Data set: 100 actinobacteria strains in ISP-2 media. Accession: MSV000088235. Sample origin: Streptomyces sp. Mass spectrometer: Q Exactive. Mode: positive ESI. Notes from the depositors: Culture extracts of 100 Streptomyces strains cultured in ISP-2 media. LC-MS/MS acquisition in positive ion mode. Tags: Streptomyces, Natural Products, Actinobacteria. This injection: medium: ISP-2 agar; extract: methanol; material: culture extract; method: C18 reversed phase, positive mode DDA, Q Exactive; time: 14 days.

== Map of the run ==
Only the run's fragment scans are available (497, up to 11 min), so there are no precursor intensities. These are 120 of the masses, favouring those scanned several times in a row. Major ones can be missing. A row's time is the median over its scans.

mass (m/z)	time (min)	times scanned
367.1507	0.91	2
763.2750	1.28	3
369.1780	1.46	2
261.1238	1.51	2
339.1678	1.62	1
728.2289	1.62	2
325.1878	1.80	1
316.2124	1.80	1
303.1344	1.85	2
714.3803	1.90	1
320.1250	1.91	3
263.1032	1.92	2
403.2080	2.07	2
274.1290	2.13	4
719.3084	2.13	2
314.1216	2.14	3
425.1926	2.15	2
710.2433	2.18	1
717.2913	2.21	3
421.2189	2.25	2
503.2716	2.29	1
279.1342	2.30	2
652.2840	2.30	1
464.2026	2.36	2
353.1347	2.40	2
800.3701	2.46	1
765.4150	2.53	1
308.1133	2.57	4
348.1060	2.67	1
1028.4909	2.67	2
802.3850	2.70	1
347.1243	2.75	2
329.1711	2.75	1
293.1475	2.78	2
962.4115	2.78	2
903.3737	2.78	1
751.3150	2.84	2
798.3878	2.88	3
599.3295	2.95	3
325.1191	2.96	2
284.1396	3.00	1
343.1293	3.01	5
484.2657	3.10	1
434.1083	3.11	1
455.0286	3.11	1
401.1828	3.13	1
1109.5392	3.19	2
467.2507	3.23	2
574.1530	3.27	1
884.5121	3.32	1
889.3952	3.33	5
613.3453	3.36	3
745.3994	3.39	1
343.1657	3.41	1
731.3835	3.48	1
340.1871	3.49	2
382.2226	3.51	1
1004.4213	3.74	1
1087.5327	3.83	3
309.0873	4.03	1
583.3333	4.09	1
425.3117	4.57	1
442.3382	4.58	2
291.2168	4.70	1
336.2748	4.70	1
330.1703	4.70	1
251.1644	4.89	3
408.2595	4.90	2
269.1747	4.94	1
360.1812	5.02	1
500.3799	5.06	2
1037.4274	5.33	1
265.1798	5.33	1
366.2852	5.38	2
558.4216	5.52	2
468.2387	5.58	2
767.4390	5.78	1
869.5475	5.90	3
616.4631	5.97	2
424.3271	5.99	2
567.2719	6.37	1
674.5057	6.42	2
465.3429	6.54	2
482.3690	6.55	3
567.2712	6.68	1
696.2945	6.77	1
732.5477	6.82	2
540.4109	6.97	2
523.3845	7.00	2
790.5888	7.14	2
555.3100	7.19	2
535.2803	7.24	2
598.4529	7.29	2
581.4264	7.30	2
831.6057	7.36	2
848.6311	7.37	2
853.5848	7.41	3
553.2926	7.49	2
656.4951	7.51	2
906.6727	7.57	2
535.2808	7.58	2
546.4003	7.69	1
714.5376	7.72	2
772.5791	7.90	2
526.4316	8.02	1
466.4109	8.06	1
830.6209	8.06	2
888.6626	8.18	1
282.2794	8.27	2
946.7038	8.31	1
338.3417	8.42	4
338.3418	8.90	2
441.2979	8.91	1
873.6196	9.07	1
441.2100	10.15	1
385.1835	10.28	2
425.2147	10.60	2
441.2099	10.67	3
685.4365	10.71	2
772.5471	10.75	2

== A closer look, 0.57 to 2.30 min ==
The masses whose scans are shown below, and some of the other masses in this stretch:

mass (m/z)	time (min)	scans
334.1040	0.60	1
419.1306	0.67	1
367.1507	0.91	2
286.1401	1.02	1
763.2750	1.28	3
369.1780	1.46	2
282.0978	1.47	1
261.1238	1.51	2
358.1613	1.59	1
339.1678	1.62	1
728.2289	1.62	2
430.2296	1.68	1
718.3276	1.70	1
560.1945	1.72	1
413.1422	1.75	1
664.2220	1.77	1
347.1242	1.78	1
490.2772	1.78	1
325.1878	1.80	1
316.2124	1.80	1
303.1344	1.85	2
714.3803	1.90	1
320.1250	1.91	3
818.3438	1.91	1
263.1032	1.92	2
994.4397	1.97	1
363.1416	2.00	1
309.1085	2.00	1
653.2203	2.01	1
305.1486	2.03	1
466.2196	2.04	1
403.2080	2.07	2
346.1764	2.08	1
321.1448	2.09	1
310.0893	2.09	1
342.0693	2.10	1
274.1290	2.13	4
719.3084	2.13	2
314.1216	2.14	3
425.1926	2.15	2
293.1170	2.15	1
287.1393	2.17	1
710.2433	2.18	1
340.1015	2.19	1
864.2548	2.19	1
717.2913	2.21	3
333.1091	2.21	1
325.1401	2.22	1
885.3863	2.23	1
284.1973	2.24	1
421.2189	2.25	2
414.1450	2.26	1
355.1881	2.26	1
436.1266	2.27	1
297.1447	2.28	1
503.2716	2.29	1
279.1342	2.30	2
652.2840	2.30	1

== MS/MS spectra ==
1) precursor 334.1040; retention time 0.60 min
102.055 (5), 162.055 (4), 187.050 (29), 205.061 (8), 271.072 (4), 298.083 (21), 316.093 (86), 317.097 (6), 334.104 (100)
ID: Mass differences fit H2O to 316.093, 2 H2O to 298.083. Formula candidates: C15H16N3O6+, score 0.79. The first would be C15H15N3O6 as [M+H]+. If C15H16N3O6+: assigned ions: 316.093 C15H14N3O5+, 298.083 C15H12N3O4+, 271.072 C14H11N2O4+, 205.061 C10H9N2O3+, 187.050 C10H7N2O2+, 162.055 C9H8NO2+, 102.055 C4H8NO2+.

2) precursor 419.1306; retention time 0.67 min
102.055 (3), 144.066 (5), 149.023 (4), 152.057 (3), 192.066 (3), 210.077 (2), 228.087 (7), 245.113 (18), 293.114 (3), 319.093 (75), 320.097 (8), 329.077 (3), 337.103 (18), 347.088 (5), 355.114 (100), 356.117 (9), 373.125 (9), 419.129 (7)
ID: Likely formula C16H22N2O11 ([M+H]+, ion C16H23N2O11+). Estimated probability 0.74.
Fragment ions: 144.066 C6H10NO3+; 228.087 C10H14NO5+; 245.113 C10H17N2O5+; 319.093 C15H15N2O6+; 337.103 C15H17N2O7+; 347.088 C16H15N2O7+; 355.114 C15H19N2O8+ loss of CH2O2 + H2O; 373.125 C15H21N2O9+ loss of CH2O2; 419.129 C16H23N2O11+ (precursor)

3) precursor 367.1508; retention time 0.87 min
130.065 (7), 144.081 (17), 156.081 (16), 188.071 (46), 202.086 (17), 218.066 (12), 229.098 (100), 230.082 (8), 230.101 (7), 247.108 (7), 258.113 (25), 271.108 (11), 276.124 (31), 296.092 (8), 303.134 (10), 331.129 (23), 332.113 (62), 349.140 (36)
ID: [M+H]+ of C17H22N2O7; probably 1-beta-D-Glucopyranosyl-L-tryptophan, NC(Cc1cn(C2OC(CO)C(O)C(O)C2O)c2ccccc12)C(=O)O or a near isomer. Estimated probability 0.84.
Fragment ions: 130.065 C9H8N+; 144.081 C10H10N+; 156.081 C11H10N+; 188.071 C11H10NO2+; 202.086 C12H12NO2+; 218.066 C8H12NO6+; 229.098 C13H13N2O2+; 230.082 C13H12NO3+; 247.108 C13H15N2O3+; 258.113 C15H16NO3+; 271.108 C15H15N2O3+; 276.124 C15H18NO4+ loss of C2H5NO3; 296.092 C17H14NO4+; 303.134 C16H19N2O4+ loss of CH2O2 + H2O; 331.129 C17H19N2O5+ loss of 2 H2O; 332.113 C17H18NO6+ loss of H2O + NH3; 349.140 C17H21N2O6+ loss of H2O

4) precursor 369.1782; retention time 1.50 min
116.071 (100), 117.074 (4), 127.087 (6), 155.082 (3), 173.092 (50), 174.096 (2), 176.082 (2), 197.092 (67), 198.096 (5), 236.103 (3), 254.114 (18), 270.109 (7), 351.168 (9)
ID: Best ion formula, uncertain: C16H25N4O6+. Estimated probability 0.85.
Fragment ions: 116.071 C5H10NO2+; 127.087 C6H11N2O+; 173.092 C7H13N2O3+; 197.092 C9H13N2O3+; 254.114 C11H16N3O4+; 270.109 C11H16N3O5+ loss of C5H9NO; 351.168 C16H23N4O5+ loss of H2O

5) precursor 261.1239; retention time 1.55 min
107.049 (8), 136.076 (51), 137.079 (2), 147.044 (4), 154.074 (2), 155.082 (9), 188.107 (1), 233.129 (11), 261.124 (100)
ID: C14H16N2O3, [M+H]+: cyclo(tyrosyl-prolyl) or an isomer (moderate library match). O=C1C(Cc2ccc(O)cc2)N=C(O)C2CCCN12.
Fragment ions: 107.049 C7H7O+; 136.076 C8H10NO+; 147.044 C9H7O2+; 155.082 C7H11N2O2+; 188.107 C12H14NO+ loss of C2H3NO2; 233.129 C13H17N2O2+ loss of CO; 261.124 C14H17N2O3+ (precursor)

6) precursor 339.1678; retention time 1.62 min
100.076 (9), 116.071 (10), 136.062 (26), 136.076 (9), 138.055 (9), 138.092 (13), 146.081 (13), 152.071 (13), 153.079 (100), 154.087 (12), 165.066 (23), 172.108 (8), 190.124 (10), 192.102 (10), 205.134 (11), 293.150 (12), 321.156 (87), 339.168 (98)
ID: Mass differences fit H2O to 321.156. Small ions: 154.087 C8H12NO2+, 152.071 C8H10NO2+, 146.081 C6H12NO3+, 138.092 C8H12NO+, 138.055 C7H8NO2+, 136.076 C8H10NO+, 116.071 C5H10NO2+, 100.076 C5H10NO+. Formula candidates: C15H23N4O5+, score 0.19; C18H24N2NaO3+, score 0.08.

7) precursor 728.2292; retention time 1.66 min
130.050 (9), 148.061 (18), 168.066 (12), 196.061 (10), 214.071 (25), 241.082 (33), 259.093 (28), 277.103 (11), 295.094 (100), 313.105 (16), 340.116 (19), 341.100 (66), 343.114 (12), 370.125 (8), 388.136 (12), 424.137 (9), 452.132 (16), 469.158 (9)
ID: Likely formula C30H33N9O13 ([M+H]+, ion C30H34N9O13+). Estimated probability 0.81. Likely class: Carboxylic acids and derivatives.
Fragment ions: 130.050 C5H8NO3+; 148.061 C5H10NO4+; 168.066 C8H10NO3+; 313.105 C14H13N6O3+
Structure candidates for C30H33N9O13 [M+H]+, most likely first: Nc1nc2ncc(CN(C=O)c3ccc(C(=O)NC(CCC(=O)NC(CCC(=O)NC(CCC(=O)O)C(=O)O)C(=O)O)C(=O)O)cc3)nc2c(=O)[nH]1: 0.15; none of these: 0.85

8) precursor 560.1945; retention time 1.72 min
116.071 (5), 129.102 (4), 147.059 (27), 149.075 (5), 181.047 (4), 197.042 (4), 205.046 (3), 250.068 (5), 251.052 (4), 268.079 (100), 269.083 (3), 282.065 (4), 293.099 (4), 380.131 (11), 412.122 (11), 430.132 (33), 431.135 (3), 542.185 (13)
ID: Mass differences fit H2O to 542.185, C6H12O6 to 380.131.

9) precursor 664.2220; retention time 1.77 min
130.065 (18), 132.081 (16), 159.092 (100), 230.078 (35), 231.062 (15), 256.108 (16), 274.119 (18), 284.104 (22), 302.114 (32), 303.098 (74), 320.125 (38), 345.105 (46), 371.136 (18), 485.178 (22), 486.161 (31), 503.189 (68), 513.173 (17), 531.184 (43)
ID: Best ion formula, uncertain: C27H34N7O13+. Estimated probability 0.64.
Fragment ions: 130.065 C9H8N+; 132.081 C9H10N+; 159.092 C10H11N2+; 256.108 C14H14N3O2+; 274.119 C14H16N3O3+; 284.104 C15H14N3O3+; 345.105 C12H17N4O8+; 371.136 C18H19N4O5+
Structure candidates for C27H33N7O13 [M+H]+, most likely first: NC(=O)CC(NC(=O)C(CC(=O)O)NC(=O)C(CC(=O)O)NC(=O)C(CC(=O)O)NC(=O)C(N)Cc1c[nH]c2ccccc12)C(=O)O: 0.14; NC(CC(=O)O)C(=O)NCC(=O)NCC(=O)NC(CC(=O)O)C(=O)NC(Cc1c[nH]c2ccccc12)C(=O)NC(CC(=O)O)C(=O)O (in silico): 0.11; none of these: 0.75

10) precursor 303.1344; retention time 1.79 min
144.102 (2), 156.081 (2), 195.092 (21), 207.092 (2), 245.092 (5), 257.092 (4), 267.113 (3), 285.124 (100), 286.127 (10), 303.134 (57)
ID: The ion is C16H19N2O4+. Estimated probability 0.99.
Fragment ions: 195.092 C13H11N2+; 245.092 C13H13N2O3+ loss of C3H6O; 257.092 C14H13N2O3+ loss of C2H6O; 285.124 C16H17N2O3+ loss of H2O; 303.134 C16H19N2O4+ (precursor)
Structure candidates for C16H18N2O4 [M+H]+, most likely first: Aspergillspin B, OCC(O)C(O)CC(O)c1nccc2c1[nH]c1ccccc12: 0.39; none of these: 0.61

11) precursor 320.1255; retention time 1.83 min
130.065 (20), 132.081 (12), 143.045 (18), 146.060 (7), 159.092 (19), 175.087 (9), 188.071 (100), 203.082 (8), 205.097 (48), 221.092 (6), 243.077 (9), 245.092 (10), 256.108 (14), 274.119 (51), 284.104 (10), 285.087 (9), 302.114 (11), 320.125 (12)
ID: Tentatively aspartyltryptophan, NC(CC(=O)O)C(=O)NC(Cc1c[nH]c2ccccc12)C(=O)O or a related isomer (C15H17N3O5, [M+H]+). Estimated probability 0.55.
Fragment ions: 130.065 C9H8N+; 132.081 C9H10N+; 143.045 C5H7N2O3+; 146.060 C9H8NO+; 159.092 C10H11N2+; 175.087 C10H11N2O+; 188.071 C11H10NO2+; 203.082 C11H11N2O2+; 205.097 C11H13N2O2+; 221.092 C11H13N2O3+ loss of C4H5NO2; 243.077 C13H11N2O3+ loss of C2H7NO2; 245.092 C13H13N2O3+ loss of C2H5NO2; 256.108 C14H14N3O2+ loss of CH2O2 + H2O; 274.119 C14H16N3O3+ loss of CH2O2; 284.104 C15H14N3O3+ loss of 2 H2O; 285.087 C15H13N2O4+ loss of H2O + NH3; 302.114 C15H16N3O4+ loss of H2O; 320.125 C15H18N3O5+ (precursor)

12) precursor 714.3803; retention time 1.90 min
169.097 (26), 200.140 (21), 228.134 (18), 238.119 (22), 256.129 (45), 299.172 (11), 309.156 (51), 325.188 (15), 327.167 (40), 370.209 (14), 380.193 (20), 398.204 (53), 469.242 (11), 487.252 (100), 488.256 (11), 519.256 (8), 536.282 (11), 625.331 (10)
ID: Unknown.

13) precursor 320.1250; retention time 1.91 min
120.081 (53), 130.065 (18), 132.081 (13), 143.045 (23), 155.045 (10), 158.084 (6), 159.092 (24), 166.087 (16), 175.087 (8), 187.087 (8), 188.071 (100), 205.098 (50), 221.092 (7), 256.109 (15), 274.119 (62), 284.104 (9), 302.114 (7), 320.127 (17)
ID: Tentatively aspartyltryptophan, NC(CC(=O)O)C(=O)NC(Cc1c[nH]c2ccccc12)C(=O)O or a related isomer (C15H17N3O5, [M+H]+). Estimated probability 0.54. Likely class: Carboxylic acids and derivatives.
Fragment ions: 120.081 C8H10N+; 130.065 C9H8N+; 132.081 C9H10N+; 143.045 C5H7N2O3+; 155.045 C6H7N2O3+; 159.092 C10H11N2+; 166.087 C9H12NO2+; 175.087 C10H11N2O+; 187.087 C11H11N2O+; 188.071 C11H10NO2+; 205.098 C11H13N2O2+; 221.092 C11H13N2O3+ loss of C4H5NO2; 256.109 C14H14N3O2+ loss of CH2O2 + H2O; 274.119 C14H16N3O3+ loss of CH2O2; 284.104 C15H14N3O3+ loss of 2 H2O; 302.114 C15H16N3O4+ loss of H2O; 320.127 C15H18N3O5+ (precursor)

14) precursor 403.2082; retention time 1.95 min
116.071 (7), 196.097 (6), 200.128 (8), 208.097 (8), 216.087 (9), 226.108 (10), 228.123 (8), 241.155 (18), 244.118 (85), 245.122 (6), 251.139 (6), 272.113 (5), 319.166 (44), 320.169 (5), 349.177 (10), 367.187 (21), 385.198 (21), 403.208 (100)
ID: Likely formula C18H30N2O8 ([M+H]+, ion C18H31N2O8+). Estimated probability 0.91. Likely class: Carboxylic acids and derivatives.
Fragment ions: 116.071 C5H10NO2+; 196.097 C10H14NO3+; 200.128 C10H18NO3+; 208.097 C11H14NO3+; 216.087 C9H14NO5+; 226.108 C11H16NO4+; 228.123 C11H18NO4+; 241.155 C12H21N2O3+; 244.118 C11H18NO5+; 251.139 C13H19N2O3+; 272.113 C12H18NO6+; 319.166 C17H23N2O4+; 349.177 C18H25N2O5+ loss of 3 H2O; 367.187 C18H27N2O6+ loss of 2 H2O; 385.198 C18H29N2O7+ loss of H2O; 403.208 C18H31N2O8+ (precursor)

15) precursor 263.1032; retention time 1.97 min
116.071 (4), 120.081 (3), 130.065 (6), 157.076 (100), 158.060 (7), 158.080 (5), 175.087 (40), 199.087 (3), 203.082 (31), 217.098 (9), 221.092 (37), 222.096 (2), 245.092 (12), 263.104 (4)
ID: Likely formula C13H14N2O4 ([M+H]+, ion C13H15N2O4+). Estimated probability 0.99.
Fragment ions: 116.071 C5H10NO2+; 130.065 C9H8N+; 157.076 C10H9N2+; 158.060 C10H8NO+; 175.087 C10H11N2O+ loss of C3H4O3; 203.082 C11H11N2O2+ loss of C2H4O2; 217.098 C12H13N2O2+ loss of CH2O2; 221.092 C11H13N2O3+ loss of C2H2O; 245.092 C13H13N2O3+ loss of H2O; 263.104 C13H15N2O4+ (precursor)
Structure candidates for C13H14N2O4 [M+H]+, most likely first: CC(=O)N1C(C(=O)O)CC2(O)c3ccccc3NC12: 0.40; 2-acetamido-3-(2-oxo-1,3-dihydroindol-3-yl)propanoic acid, CC(=O)NC(CC1C(=O)Nc2ccccc21)C(=O)O: 0.16; none of these: 0.44

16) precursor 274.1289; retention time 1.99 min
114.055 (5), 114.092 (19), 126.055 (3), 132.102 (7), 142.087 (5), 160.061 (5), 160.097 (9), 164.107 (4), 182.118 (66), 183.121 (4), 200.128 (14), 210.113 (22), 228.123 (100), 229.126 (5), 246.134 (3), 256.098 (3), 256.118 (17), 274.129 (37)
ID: Likely formula C12H19NO6 ([M+H]+, ion C12H20NO6+). Estimated probability 0.94.
Fragment ions: 114.055 C5H8NO2+; 114.092 C6H12NO+; 132.102 C6H14NO2+; 142.087 C7H12NO2+; 160.061 C6H10NO4+; 160.097 C7H14NO3+; 164.107 C10H14NO+; 182.118 C10H16NO2+ loss of C2H4O4; 200.128 C10H18NO3+ loss of C2H2O3; 210.113 C11H16NO3+ loss of CH2O2 + H2O; 228.123 C11H18NO4+ loss of CH2O2; 256.118 C12H18NO5+ loss of H2O; 274.129 C12H20NO6+ (precursor)

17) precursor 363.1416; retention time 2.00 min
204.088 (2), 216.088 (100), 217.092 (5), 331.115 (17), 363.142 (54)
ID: Mass differences fit CH4O to 331.115.

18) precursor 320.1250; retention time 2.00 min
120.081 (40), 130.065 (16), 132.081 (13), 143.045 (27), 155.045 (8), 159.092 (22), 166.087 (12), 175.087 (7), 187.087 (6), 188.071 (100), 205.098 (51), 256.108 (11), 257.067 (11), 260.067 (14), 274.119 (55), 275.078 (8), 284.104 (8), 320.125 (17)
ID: Tentatively aspartyltryptophan, NC(CC(=O)O)C(=O)NC(Cc1c[nH]c2ccccc12)C(=O)O or a related isomer (C15H17N3O5, [M+H]+). Estimated probability 0.51.
Fragment ions: 120.081 C8H10N+; 130.065 C9H8N+; 132.081 C9H10N+; 143.045 C5H7N2O3+; 155.045 C6H7N2O3+; 159.092 C10H11N2+; 166.087 C9H12NO2+; 175.087 C10H11N2O+; 187.087 C11H11N2O+; 188.071 C11H10NO2+; 205.098 C11H13N2O2+; 256.108 C14H14N3O2+ loss of CH2O2 + H2O; 257.067 C14H11NO4+•; 260.067 C12H10N3O4+ loss of C3H8O; 274.119 C14H16N3O3+ loss of CH2O2; 284.104 C15H14N3O3+ loss of 2 H2O; 320.125 C15H18N3O5+ (precursor)
Structure candidates for C15H17N3O5 [M+H]+, most likely first: aspartyltryptophan, NC(CC(=O)O)C(=O)NC(Cc1c[nH]c2ccccc12)C(=O)O: 0.20; none of these: 0.80

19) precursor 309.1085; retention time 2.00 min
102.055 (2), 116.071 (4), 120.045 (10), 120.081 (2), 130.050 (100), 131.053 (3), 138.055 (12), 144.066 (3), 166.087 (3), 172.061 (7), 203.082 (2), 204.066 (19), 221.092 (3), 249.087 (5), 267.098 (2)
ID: Formula candidates: C14H17N2O6+, score 0.78. The first would be C14H16N2O6 as [M+H]+. If C14H17N2O6+: assigned ions: 249.087 C12H13N2O4+, 204.066 C11H10NO3+, 172.061 C7H10NO4+, 138.055 C7H8NO2+, 130.050 C5H8NO3+, 120.045 C7H6NO+, 116.071 C5H10NO2+.

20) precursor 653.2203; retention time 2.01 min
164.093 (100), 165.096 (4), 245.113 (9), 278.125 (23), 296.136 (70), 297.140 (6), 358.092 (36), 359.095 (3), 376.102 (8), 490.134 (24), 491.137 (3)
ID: Tentatively CN(C)c1ncnc2c1ncn2C1OC(COP(=O)(O)OCC2OC(n3cnc4c(N(C)C)ncnc43)C(O)C2O)C(O)C1O or a related isomer (C24H33N10O10P, [M+H]+). Estimated probability 0.50.
Fragment ions: 164.093 C7H10N5+
Structure candidates for C24H33N10O10P [M+H]+, most likely first: CN(C)c1ncnc2c1ncn2C1OC(COP(=O)(O)OCC2OC(n3cnc4c(N(C)C)ncnc43)C(O)C2O)C(O)C1O: 0.35; CN(C)c1ncnc2c1ncn2C1OC(COP(=O)(O)OC2C(CO)OC(n3cnc4c(N(C)C)ncnc43)C2O)C(O)C1O (in silico): 0.05; CN(C)c1ncnc2c1ncn2C1OC(COP(=O)(O)OC2C(O)C(CO)OC2n2cnc3c(N(C)C)ncnc32)C(O)C1O (in silico): 0.05; none of these: 0.55

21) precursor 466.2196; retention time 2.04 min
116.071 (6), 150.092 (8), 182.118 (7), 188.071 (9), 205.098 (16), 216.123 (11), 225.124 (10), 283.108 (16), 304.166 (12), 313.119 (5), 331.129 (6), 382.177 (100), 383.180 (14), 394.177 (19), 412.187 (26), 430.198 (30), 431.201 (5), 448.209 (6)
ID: Likely formula C22H31N3O8 ([M+H]+, ion C22H32N3O8+). Estimated probability 0.80.
Fragment ions: 116.071 C5H10NO2+; 150.092 C9H12NO+; 182.118 C10H16NO2+; 188.071 C11H10NO2+; 205.098 C11H13N2O2+; 216.123 C10H18NO4+; 225.124 C11H17N2O3+; 304.166 C16H22N3O3+; 331.129 C17H19N2O5+; 382.177 C21H24N3O4+; 394.177 C22H24N3O4+; 412.187 C22H26N3O5+ loss of 3 H2O; 430.198 C22H28N3O6+ loss of 2 H2O; 448.209 C22H30N3O7+ loss of H2O

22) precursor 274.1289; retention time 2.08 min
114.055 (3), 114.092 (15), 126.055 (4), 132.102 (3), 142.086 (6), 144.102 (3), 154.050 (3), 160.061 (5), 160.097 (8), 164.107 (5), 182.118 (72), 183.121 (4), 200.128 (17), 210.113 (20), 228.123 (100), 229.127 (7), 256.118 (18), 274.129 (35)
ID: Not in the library, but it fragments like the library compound (CCC(NC(CC(=O)O)C(=O)O)C(=O)O) offset by +54.0470 = +C4H6. Ion C12H20NO6+, neutral C12H19NO6. The formula is firmer than the structure.
Fragment ions: 114.055 C5H8NO2+; 142.086 C7H12NO2+; 160.061 C6H10NO4+; 164.107 C10H14NO+; 182.118 C10H16NO2+ loss of C2H4O4; 200.128 C10H18NO3+ loss of C2H2O3; 210.113 C11H16NO3+ loss of CH2O2 + H2O; 228.123 C11H18NO4+ loss of CH2O2; 274.129 C12H20NO6+ (precursor)

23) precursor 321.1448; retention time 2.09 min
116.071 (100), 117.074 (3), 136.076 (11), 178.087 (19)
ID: Likely formula C16H20N2O5 ([M+H]+, ion C16H21N2O5+). Estimated probability 1.00.
Fragment ions: 116.071 C5H10NO2+; 136.076 C8H10NO+; 178.087 C10H12NO2+
Structure candidates for C16H20N2O5 [M+H]+, most likely first: CC(=O)NC(Cc1ccc(O)cc1)C(=O)N1CCCC1C(=O)O (in silico): 0.23; none of these: 0.77

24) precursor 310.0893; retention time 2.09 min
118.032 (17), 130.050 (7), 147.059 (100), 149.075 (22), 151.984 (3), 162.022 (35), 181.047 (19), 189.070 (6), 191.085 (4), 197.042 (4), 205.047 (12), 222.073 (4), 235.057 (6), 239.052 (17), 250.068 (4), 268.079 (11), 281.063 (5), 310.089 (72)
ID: Likely formula C10H19N3O4S2 ([M+H]+, ion C10H20N3O4S2+). Estimated probability 0.77.
Fragment ions: 118.032 C4H8NOS+; 130.050 C5H8NO3+; 147.059 C5H11N2OS+; 149.075 C5H13N2OS+; 162.022 C5H8NO3S+; 181.047 C5H13N2OS2+; 189.070 C7H13N2O2S+; 197.042 C5H13N2O2S2+; 205.047 C7H13N2OS2+; 222.073 C7H16N3OS2+ loss of C3H4O3; 235.057 C8H15N2O2S2+ loss of C2H5NO2; 239.052 C7H15N2O3S2+ loss of C3H5NO; 250.068 C8H16N3O2S2+ loss of C2H4O2; 268.079 C8H18N3O3S2+ loss of C2H2O; 281.063 C9H17N2O4S2+ loss of CH3N; 310.089 C10H20N3O4S2+ (precursor)
Structure candidates for C10H19N3O4S2 [M+H]+, most likely first: CC(=O)NC(CSSCCNC(=O)CCN)C(=O)O (in silico): 0.13; none of these: 0.87

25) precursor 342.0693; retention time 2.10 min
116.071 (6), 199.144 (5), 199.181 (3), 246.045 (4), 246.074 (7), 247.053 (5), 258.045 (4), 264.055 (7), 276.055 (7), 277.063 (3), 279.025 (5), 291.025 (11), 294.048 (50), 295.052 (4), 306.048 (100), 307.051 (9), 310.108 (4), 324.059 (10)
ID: Mass differences fit H2O to 324.059, 2 H2O to 306.048. Small ions: 116.071 C5H10NO2+. Formula candidates: C17H10F2N3O3+, score 0.45.

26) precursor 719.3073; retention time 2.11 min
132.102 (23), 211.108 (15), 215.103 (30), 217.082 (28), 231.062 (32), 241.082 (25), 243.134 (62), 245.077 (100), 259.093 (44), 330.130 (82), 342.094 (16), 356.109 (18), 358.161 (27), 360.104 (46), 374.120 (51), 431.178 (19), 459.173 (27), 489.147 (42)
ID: Likely formula C29H46N6O15 ([M+H]+, ion C29H47N6O15+). Estimated probability 0.99.
Fragment ions: 132.102 C6H14NO2+; 211.108 C10H15N2O3+; 330.130 C13H20N3O7+; 342.094 C13H16N3O8+; 356.109 C14H18N3O8+; 358.161 C15H24N3O7+; 360.104 C13H18N3O9+; 374.120 C14H20N3O9+; 489.147 C18H25N4O12+

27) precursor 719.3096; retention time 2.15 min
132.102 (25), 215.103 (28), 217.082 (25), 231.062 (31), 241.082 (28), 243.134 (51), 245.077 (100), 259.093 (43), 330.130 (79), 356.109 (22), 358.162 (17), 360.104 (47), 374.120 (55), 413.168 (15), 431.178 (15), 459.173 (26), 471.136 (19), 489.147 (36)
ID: Likely formula C29H46N6O15 ([M+H]+, ion C29H47N6O15+). Estimated probability 0.99. Likely class: Carboxylic acids and derivatives.
Fragment ions: 132.102 C6H14NO2+; 330.130 C13H20N3O7+; 356.109 C14H18N3O8+; 358.162 C15H24N3O7+; 360.104 C13H18N3O9+; 374.120 C14H20N3O9+; 489.147 C18H25N4O12+

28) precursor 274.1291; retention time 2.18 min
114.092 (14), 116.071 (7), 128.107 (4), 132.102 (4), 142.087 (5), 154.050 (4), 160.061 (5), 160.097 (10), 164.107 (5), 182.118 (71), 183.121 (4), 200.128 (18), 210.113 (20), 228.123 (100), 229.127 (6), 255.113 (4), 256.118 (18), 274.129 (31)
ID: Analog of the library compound (CCC(NC(CC(=O)O)C(=O)O)C(=O)O); mass difference +54.0470, +C4H6. Ion C12H20NO6+, neutral C12H19NO6. The link is tentative.
Fragment ions: 142.087 C7H12NO2+; 160.061 C6H10NO4+; 164.107 C10H14NO+; 182.118 C10H16NO2+ loss of C2H4O4; 200.128 C10H18NO3+ loss of C2H2O3; 210.113 C11H16NO3+ loss of CH2O2 + H2O; 228.123 C11H18NO4+ loss of CH2O2; 274.129 C12H20NO6+ (precursor)

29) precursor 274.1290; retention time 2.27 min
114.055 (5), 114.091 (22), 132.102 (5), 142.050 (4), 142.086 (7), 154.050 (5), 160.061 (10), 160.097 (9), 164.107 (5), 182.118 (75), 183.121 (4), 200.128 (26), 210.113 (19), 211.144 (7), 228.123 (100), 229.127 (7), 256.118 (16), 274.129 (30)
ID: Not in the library, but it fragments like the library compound (CCC(NC(CC(=O)O)C(=O)O)C(=O)O) offset by +54.0470 = +C4H6. That gives C12H19NO6 ([M+H]+). The link is tentative.
Fragment ions: 114.055 C5H8NO2+; 142.086 C7H12NO2+; 160.061 C6H10NO4+; 164.107 C10H14NO+; 182.118 C10H16NO2+ loss of C2H4O4; 200.128 C10H18NO3+ loss of C2H2O3; 210.113 C11H16NO3+ loss of CH2O2 + H2O; 228.123 C11H18NO4+ loss of CH2O2; 274.129 C12H20NO6+ (precursor)

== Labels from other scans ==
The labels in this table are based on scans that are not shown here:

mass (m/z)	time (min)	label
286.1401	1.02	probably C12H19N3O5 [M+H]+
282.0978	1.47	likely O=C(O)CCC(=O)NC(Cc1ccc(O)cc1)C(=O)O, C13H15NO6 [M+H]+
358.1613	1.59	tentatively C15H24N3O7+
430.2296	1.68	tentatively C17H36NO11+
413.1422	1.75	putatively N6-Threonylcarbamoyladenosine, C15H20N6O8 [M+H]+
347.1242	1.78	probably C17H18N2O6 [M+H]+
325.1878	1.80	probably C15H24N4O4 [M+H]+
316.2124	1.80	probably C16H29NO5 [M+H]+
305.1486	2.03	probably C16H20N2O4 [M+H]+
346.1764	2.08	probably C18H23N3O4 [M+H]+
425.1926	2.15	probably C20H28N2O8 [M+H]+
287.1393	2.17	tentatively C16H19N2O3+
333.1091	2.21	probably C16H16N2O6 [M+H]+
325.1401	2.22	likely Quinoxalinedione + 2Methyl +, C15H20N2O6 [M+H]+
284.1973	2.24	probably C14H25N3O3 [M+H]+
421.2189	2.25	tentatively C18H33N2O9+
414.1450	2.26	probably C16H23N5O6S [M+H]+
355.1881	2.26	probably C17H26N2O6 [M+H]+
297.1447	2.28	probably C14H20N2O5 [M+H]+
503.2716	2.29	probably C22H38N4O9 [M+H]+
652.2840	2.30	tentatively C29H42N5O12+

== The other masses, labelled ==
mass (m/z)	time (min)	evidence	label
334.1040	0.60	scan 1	unlabelled
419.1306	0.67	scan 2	probably C16H22N2O11 [M+H]+
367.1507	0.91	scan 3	likely 1-beta-D-Glucopyranosyl-L-tryptophan or an isomer, C17H22N2O7 [M+H]+
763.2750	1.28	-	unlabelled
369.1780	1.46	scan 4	tentatively C16H25N4O6+
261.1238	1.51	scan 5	tentatively cyclo(tyrosyl-prolyl) or an isomer, C14H16N2O3 [M+H]+
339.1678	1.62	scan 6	unlabelled
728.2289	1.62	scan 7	probably C30H33N9O13 [M+H]+
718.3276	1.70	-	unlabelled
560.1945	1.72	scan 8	unlabelled
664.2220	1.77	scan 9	tentatively C27H34N7O13+
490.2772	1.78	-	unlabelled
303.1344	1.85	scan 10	C16H19N2O4+
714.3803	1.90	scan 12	unlabelled
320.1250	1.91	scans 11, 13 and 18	tentatively aspartyltryptophan or an isomer, C15H17N3O5 [M+H]+
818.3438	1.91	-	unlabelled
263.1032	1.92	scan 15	probably C13H14N2O4 [M+H]+
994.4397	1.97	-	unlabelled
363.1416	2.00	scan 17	unlabelled
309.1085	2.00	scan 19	unlabelled
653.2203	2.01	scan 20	tentatively CN(C)c1ncnc2c1ncn2C1OC(COP(=O)(O)OCC2OC(n3cnc4c(N(C)C)ncnc43)C(O)C2O)C(O)C1O or an isomer, C24H33N10O10P [M+H]+
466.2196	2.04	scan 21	probably C22H31N3O8 [M+H]+
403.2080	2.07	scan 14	probably C18H30N2O8 [M+H]+
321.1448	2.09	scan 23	probably C16H20N2O5 [M+H]+
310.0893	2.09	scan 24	probably C10H19N3O4S2 [M+H]+
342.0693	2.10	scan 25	unlabelled
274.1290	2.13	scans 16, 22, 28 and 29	probably C12H19NO6 [M+H]+
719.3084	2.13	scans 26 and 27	probably C29H46N6O15 [M+H]+
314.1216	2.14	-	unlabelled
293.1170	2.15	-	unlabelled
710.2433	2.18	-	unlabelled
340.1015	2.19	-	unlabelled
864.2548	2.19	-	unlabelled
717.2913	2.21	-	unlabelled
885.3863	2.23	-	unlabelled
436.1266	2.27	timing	probably [M+Na]+ of the molecule that gives 414.1450 (C16H23N5O6S)
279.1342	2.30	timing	probably [M+H-H2O]+ of the molecule that gives 297.1447 (C14H20N2O5)

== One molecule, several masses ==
- At 2.26 min, 2 masses probably come from one molecule, C16H23N5O6S: 414.1450 [M+H]+ and 436.1266 [M+Na]+.
- At 2.28 min, 2 masses probably come from one molecule, C14H20N2O5: 297.1447 [M+H]+ and 279.1342 [M+H-H2O]+.